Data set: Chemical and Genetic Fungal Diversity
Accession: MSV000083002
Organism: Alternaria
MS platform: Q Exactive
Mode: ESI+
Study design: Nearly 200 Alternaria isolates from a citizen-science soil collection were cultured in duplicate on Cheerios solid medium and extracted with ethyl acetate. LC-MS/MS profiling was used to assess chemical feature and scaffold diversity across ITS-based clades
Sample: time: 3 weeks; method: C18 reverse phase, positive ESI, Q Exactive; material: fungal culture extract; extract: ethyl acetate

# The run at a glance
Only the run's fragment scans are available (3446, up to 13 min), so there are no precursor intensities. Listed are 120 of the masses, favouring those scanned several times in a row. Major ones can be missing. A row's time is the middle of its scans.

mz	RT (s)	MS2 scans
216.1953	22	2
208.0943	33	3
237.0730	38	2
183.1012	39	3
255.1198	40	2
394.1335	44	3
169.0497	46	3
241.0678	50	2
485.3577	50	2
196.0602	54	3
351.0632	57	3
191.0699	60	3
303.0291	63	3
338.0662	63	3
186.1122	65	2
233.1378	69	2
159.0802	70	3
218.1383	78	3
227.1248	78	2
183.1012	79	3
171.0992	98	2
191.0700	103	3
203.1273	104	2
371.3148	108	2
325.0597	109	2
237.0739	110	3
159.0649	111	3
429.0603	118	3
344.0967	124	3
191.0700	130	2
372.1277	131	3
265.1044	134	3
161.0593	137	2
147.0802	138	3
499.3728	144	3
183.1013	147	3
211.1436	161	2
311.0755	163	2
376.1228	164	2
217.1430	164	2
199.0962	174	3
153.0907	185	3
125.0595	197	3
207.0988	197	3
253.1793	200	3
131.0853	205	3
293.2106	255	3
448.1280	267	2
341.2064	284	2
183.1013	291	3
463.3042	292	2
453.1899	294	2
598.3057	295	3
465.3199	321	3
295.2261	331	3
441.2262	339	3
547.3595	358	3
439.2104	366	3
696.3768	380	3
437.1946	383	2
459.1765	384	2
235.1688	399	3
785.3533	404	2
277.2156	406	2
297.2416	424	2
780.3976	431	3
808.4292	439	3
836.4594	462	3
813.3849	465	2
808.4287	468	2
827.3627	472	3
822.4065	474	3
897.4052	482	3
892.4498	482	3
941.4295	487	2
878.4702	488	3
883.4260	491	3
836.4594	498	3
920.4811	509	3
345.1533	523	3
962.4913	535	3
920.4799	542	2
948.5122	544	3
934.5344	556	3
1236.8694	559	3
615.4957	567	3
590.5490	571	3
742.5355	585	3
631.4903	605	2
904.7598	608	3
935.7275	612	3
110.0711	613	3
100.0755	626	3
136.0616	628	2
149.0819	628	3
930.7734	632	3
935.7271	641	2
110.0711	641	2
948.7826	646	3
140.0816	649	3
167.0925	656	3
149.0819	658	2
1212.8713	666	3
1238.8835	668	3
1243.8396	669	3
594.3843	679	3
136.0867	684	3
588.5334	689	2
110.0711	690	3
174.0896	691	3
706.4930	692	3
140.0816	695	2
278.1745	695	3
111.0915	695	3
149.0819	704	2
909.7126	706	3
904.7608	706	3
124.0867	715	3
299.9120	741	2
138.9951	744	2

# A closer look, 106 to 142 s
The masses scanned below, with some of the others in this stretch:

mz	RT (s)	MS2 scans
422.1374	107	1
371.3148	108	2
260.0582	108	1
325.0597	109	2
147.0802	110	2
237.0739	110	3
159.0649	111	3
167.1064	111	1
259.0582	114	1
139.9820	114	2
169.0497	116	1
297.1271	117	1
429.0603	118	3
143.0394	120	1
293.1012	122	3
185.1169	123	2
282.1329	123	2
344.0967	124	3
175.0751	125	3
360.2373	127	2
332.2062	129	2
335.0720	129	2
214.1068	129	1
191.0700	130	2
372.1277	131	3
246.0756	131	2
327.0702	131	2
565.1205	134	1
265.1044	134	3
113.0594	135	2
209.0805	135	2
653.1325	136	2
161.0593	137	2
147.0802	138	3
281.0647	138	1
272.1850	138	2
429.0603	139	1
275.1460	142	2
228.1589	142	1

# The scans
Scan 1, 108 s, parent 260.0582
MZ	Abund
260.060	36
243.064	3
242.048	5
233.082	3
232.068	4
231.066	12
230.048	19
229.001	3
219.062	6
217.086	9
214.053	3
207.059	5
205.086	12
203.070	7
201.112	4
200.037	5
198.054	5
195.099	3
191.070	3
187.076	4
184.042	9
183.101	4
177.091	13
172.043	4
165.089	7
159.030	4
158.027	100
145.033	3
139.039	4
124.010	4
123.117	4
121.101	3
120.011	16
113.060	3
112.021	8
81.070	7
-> C10H14NO5S+; most likely C10H13NO5S as [M+H]+. No structure assigned. Estimated probability 0.78. Likely class: Carboxylic acids and derivatives.
Peak formulas, by exact mass:
- 260.060: C10H14NO5S+ precursor
- 242.048: C10H12NO4S+ (loss of H2O)
- 230.048: C9H12NO4S+ (loss of CH2O)
- 200.037: C8H10NO3S+ (loss of C2H4O2)
- 184.042: C8H10NO2S+ (loss of C2H4O3)
- 172.043: C7H10NO2S+ (loss of C3H4O3)
- 158.027: C6H8NO2S+
- 120.011: C3H6NO2S+
- 112.021: C5H6NS+
- 81.070: C6H9+

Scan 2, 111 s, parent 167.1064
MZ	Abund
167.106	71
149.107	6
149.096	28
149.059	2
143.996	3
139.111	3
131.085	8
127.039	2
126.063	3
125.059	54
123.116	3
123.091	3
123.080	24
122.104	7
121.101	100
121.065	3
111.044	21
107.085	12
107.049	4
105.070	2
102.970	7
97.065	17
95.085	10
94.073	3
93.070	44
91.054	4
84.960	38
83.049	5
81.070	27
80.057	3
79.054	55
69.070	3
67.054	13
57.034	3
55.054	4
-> The ion is C10H15O2+. Estimated probability 1.00.
Peak formulas, by exact mass:
- 167.106: C10H15O2+ precursor
- 149.096: C10H13O+ (loss of H2O)
- 131.085: C10H11+ (loss of 2 H2O)
- 125.059: C7H9O2+ (loss of C3H6)
- 123.080: C8H11O+ (loss of C2H4O)
- 121.101: C9H13+ (loss of CH2O2)
- 111.044: C6H7O2+ (loss of C4H8)
- 107.085: C8H11+ (loss of C2H4O2)
- 107.049: C7H7O+ (loss of C3H8O)
- 97.065: C6H9O+ (loss of C4H6O)
- 95.085: C7H11+ (loss of C3H4O2)
- 93.070: C7H9+ (loss of C3H6O2)
- 83.049: C5H7O+ (loss of C5H8O)
- 81.070: C6H9+ (loss of C4H6O2)
- 79.054: C6H7+ (loss of C4H8O2)
- 67.054: C5H7+

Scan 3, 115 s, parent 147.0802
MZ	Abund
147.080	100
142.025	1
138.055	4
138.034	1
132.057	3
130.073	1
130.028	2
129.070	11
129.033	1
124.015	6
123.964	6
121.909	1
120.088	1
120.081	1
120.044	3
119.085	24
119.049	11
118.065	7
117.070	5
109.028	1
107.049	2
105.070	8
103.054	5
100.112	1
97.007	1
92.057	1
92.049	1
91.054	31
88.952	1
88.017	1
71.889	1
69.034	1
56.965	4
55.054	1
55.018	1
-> The ion is C10H11O+. Estimated probability 1.00.
Peak formulas, by exact mass:
- 147.080: C10H11O+ precursor
- 129.070: C10H9+ (loss of H2O)
- 119.085: C9H11+ (loss of CO)
- 119.049: C8H7O+ (loss of C2H4)
- 117.070: C9H9+ (loss of CH2O)
- 107.049: C7H7O+ (loss of C3H4)
- 105.070: C8H9+ (loss of C2H2O)
- 103.054: C8H7+ (loss of C2H4O)
- 91.054: C7H7+ (loss of C3H4O)

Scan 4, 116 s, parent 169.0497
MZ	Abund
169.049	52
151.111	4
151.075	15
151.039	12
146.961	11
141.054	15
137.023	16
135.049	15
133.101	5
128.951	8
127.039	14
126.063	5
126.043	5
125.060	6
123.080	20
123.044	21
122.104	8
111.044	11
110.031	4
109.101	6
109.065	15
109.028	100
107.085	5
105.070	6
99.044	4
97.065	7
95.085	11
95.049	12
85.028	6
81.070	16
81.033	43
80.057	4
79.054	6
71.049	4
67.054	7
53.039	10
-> The ion is C8H9O4+. Estimated probability 1.00.
Peak formulas, by exact mass:
- 169.049: C8H9O4+ precursor
- 151.039: C8H7O3+ (loss of H2O)
- 141.054: C7H9O3+ (loss of CO)
- 137.023: C7H5O3+ (loss of CH4O)
- 127.039: C6H7O3+ (loss of C2H2O)
- 125.060: C7H9O2+ (loss of CO2)
- 123.044: C7H7O2+ (loss of CH2O2)
- 111.044: C6H7O2+ (loss of C2H2O2)
- 109.028: C6H5O2+ (loss of C2H4O2)
- 99.044: C5H7O2+ (loss of C3H2O2)
- 97.065: C6H9O+ (loss of C2O3)
- 95.049: C6H7O+ (loss of C2H2O3)
- 85.028: C4H5O2+ (loss of C4H4O2)
- 81.070: C6H9+ (loss of C2O4)
- 81.033: C5H5O+ (loss of C3H4O3)
- 79.054: C6H7+ (loss of C2H2O4)
- 71.049: C4H7O+ (loss of C4H2O3)
- 67.054: C5H7+
- 53.039: C4H5+

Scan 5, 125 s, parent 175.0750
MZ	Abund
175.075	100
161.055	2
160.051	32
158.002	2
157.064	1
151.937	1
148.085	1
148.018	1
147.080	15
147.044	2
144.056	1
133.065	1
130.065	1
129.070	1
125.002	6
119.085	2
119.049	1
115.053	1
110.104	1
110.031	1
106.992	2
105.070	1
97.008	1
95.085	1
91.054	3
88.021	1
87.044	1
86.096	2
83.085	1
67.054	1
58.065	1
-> The ion is C11H11O2+. Estimated probability 1.00.
Peak formulas, by exact mass:
- 175.075: C11H11O2+ precursor
- 160.051: C10H8O2+•
- 147.080: C10H11O+ (loss of CO)
- 147.044: C9H7O2+ (loss of C2H4)
- 129.070: C10H9+ (loss of CH2O2)
- 119.085: C9H11+ (loss of C2O2)
- 91.054: C7H7+ (loss of C4H4O2)
Possible structures for C11H10O2 [M+H]+ (probability):
- Menadiol, Cc1cc(O)c2ccccc2c1O (18%)
- none of these (82%)

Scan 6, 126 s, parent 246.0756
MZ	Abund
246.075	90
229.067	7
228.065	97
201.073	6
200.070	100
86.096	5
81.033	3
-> C13H12NO4+; most likely C13H11NO4 as [M+H]+. No structure assigned. Estimated probability 0.76.
Peak formulas, by exact mass:
- 246.075: C13H12NO4+ precursor
- 228.065: C13H10NO3+ (loss of H2O)
- 200.070: C12H10NO2+ (loss of CH2O2)

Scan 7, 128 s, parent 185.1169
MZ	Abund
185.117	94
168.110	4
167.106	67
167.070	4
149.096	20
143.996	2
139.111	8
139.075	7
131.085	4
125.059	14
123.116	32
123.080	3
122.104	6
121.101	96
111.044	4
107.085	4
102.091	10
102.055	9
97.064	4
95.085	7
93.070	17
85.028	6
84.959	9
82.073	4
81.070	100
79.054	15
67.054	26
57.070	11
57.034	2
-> C10H17O3+; most likely C10H16O3 as [M+H]+. No structure assigned. Estimated probability 0.94.
Peak formulas, by exact mass:
- 185.117: C10H17O3+ precursor
- 167.106: C10H15O2+ (loss of H2O)
- 149.096: C10H13O+ (loss of 2 H2O)
- 139.111: C9H15O+ (loss of CH2O2)
- 139.075: C8H11O2+ (loss of C2H6O)
- 131.085: C10H11+ (loss of 3 H2O)
- 125.059: C7H9O2+ (loss of C3H8O)
- 123.116: C9H15+ (loss of CH2O3)
- 121.101: C9H13+ (loss of CH2O2 + H2O)
- 111.044: C6H7O2+ (loss of C4H10O)
- 97.064: C6H9O+ (loss of C4H8O2)
- 95.085: C7H11+ (loss of C3H6O3)
- 93.070: C7H9+ (loss of C3H8O3)
- 85.028: C4H5O2+
- 81.070: C6H9+
- 79.054: C6H7+
- 67.054: C5H7+
- 57.070: C4H9+

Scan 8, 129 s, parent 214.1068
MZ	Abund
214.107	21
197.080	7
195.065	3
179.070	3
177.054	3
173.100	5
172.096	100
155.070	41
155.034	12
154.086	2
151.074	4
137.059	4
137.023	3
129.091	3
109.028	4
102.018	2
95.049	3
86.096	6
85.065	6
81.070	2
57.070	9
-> The ion is C10H16NO4+. Estimated probability 1.00.
Peak formulas, by exact mass:
- 214.107: C10H16NO4+ precursor
- 197.080: C10H13O4+ (loss of NH3)
- 172.096: C8H14NO3+ (loss of C2H2O)
- 155.070: C8H11O3+ (loss of C2H5NO)
- 155.034: C7H7O4+ (loss of C3H9N)
- 86.096: C5H12N+
- 85.065: C5H9O+
- 57.070: C4H9+

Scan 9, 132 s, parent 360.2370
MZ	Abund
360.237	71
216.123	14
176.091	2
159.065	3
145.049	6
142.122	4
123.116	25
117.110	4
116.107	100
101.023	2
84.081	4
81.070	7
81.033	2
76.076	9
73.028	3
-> C18H34NO6+; most likely C18H33NO6 as [M+H]+. No structure assigned. Estimated probability 0.95.
Peak formulas, by exact mass:
- 360.237: C18H34NO6+ precursor
- 216.123: C10H18NO4+
- 145.049: C6H9O4+
- 142.122: C8H16NO+
- 123.116: C9H15+
- 116.107: C6H14NO+
- 84.081: C5H10N+
- 81.070: C6H9+
- 76.076: C3H10NO+

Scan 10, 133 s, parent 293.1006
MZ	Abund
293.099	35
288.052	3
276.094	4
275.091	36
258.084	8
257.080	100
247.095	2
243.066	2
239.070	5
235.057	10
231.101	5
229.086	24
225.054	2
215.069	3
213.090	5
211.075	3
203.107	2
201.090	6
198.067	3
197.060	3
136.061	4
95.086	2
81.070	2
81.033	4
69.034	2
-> [M+H]+ of C15H16O6. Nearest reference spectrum Altenuene, C1(=O)OC2(C)CC(O)C(O)C=C2c2cc(OC)cc(O)c21; the fit is partial, so an isomer is as likely. Class: Benzopyrans.
Peak formulas, by exact mass:
- 293.099: C15H17O6+ precursor
- 275.091: C15H15O5+ (loss of H2O)
- 257.080: C15H13O4+ (loss of 2 H2O)
- 239.070: C15H11O3+ (loss of 3 H2O)
- 231.101: C14H15O3+ (loss of CH2O3)
- 229.086: C14H13O3+ (loss of CH2O2 + H2O)
- 225.054: C14H9O3+
- 213.090: C14H13O2+ (loss of CH4O4)
- 211.075: C14H11O2+
- 203.107: C13H15O2+ (loss of C2H2O4)
- 201.090: C13H13O2+ (loss of C2H4O4)
- 197.060: C13H9O2+
- 69.034: C4H5O+

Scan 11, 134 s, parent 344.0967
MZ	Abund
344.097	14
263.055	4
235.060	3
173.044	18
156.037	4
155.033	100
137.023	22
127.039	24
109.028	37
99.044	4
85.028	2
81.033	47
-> The ion is C14H18NO9+. Estimated probability 0.98.
Peak formulas, by exact mass:
- 344.097: C14H18NO9+ precursor
- 173.044: C7H9O5+
- 155.033: C7H7O4+
- 137.023: C7H5O3+
- 127.039: C6H7O3+
- 109.028: C6H5O2+
- 81.033: C5H5O+

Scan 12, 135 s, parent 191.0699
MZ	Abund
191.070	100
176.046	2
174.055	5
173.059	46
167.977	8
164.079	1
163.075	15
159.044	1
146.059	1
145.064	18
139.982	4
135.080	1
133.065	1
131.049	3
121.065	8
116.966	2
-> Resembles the [M+H]+ spectrum of Pyrenocine A (CC=CC(=O)c1c(OC)cc(=O)oc1C, m/z 209.0808); the precursor differs by -H2O. (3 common, 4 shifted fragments) Ion formula C11H11O3+. Most simply water lost: an anhydro form, or an in-source dehydration ion of the same compound, position undetermined. The link is tentative.
Peak formulas, by exact mass:
- 191.070: C11H11O3+ precursor
- 173.059: C11H9O2+ (loss of H2O)
- 163.075: C10H11O2+ (loss of CO)
- 145.064: C10H9O+ (loss of CH2O2)
- 135.080: C9H11O+ (loss of C2O2)
- 133.065: C9H9O+ (loss of C2H2O2)
- 131.049: C9H7O+ (loss of C2H4O2)
- 121.065: C8H9O+ (loss of C3H2O2)

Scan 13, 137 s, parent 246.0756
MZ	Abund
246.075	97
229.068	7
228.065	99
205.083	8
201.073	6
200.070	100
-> C13H12NO4+; most likely C13H11NO4 as [M+H]+. No structure assigned. Estimated probability 0.89.
Peak formulas, by exact mass:
- 246.075: C13H12NO4+ precursor
- 228.065: C13H10NO3+ (loss of H2O)
- 200.070: C12H10NO2+ (loss of CH2O2)

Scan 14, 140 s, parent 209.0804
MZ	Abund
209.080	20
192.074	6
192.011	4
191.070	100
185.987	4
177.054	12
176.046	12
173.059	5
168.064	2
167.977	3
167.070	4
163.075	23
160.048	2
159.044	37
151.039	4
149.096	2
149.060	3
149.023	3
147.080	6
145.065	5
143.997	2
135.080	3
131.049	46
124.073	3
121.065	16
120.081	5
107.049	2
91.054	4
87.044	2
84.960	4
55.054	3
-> The ion is C11H13O4+. Estimated probability 1.00.
Peak formulas, by exact mass:
- 209.080: C11H13O4+ precursor
- 191.070: C11H11O3+ (loss of H2O)
- 177.054: C10H9O3+ (loss of CH4O)
- 176.046: C10H8O3+•
- 173.059: C11H9O2+ (loss of 2 H2O)
- 167.070: C9H11O3+ (loss of C2H2O)
- 163.075: C10H11O2+ (loss of CH2O2)
- 159.044: C10H7O2+
- 151.039: C8H7O3+ (loss of C3H6O)
- 147.080: C10H11O+ (loss of CH2O3)
- 145.065: C10H9O+ (loss of CH2O2 + H2O)
- 131.049: C9H7O+ (loss of C2H6O3)
- 121.065: C8H9O+ (loss of C3H4O3)

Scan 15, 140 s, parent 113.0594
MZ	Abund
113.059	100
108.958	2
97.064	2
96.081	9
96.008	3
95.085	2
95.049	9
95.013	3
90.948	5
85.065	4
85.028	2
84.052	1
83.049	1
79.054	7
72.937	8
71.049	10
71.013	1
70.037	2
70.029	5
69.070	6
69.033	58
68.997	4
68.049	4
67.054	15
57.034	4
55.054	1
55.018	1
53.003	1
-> The ion is C6H9O2+. Estimated probability 1.00.
Peak formulas, by exact mass:
- 113.059: C6H9O2+ precursor
- 95.049: C6H7O+ (loss of H2O)
- 85.065: C5H9O+ (loss of CO)
- 85.028: C4H5O2+ (loss of C2H4)
- 71.049: C4H7O+ (loss of C2H2O)
- 69.070: C5H9+ (loss of CO2)
- 69.033: C4H5O+ (loss of C2H4O)
- 68.997: C3HO2+ (loss of C3H8)
- 67.054: C5H7+ (loss of CH2O2)
- 57.034: C3H5O+ (loss of C3H4O)
Possible structures for C6H10O3 [M+H-H2O]+ (probability):
- (Hydroxyethyl)methacrylate, C=C(C)C(=O)OCCO (14%)
- none of these (86%)

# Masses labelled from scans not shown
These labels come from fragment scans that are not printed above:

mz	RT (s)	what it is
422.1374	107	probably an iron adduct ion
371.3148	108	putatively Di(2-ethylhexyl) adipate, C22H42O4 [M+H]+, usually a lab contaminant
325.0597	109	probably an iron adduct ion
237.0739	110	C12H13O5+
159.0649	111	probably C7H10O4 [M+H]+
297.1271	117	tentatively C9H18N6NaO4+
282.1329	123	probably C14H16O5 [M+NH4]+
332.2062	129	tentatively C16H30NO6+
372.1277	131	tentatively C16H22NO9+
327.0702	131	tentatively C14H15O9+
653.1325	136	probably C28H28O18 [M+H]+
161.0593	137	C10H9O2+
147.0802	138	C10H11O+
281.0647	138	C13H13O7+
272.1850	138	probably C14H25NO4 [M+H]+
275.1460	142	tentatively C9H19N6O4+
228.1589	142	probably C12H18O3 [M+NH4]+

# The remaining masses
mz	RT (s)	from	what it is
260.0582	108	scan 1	probably C10H13NO5S [M+H]+
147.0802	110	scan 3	C10H11O+
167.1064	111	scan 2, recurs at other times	C10H15O2+ (perhaps background, or a peak's tail)
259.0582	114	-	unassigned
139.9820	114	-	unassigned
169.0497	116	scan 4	C8H9O4+
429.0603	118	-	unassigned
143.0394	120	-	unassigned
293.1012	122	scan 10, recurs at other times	tentatively Altenuene or an isomer, C15H16O6 [M+H]+ (perhaps background, or a peak's tail)
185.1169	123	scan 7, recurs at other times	probably C10H16O3 [M+H]+ (perhaps background, or a peak's tail)
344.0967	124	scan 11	C14H18NO9+
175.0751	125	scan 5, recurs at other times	C11H11O2+ (perhaps background, or a peak's tail)
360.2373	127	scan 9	probably C18H33NO6 [M+H]+
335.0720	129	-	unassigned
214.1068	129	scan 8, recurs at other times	C10H16NO4+ (perhaps background, or a peak's tail)
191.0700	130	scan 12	C11H11O3+
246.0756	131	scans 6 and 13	probably C13H11NO4 [M+H]+
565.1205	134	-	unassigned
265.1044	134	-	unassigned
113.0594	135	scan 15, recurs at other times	C6H9O2+ (perhaps background, or a peak's tail)
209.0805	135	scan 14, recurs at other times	C11H13O4+ (perhaps background, or a peak's tail)
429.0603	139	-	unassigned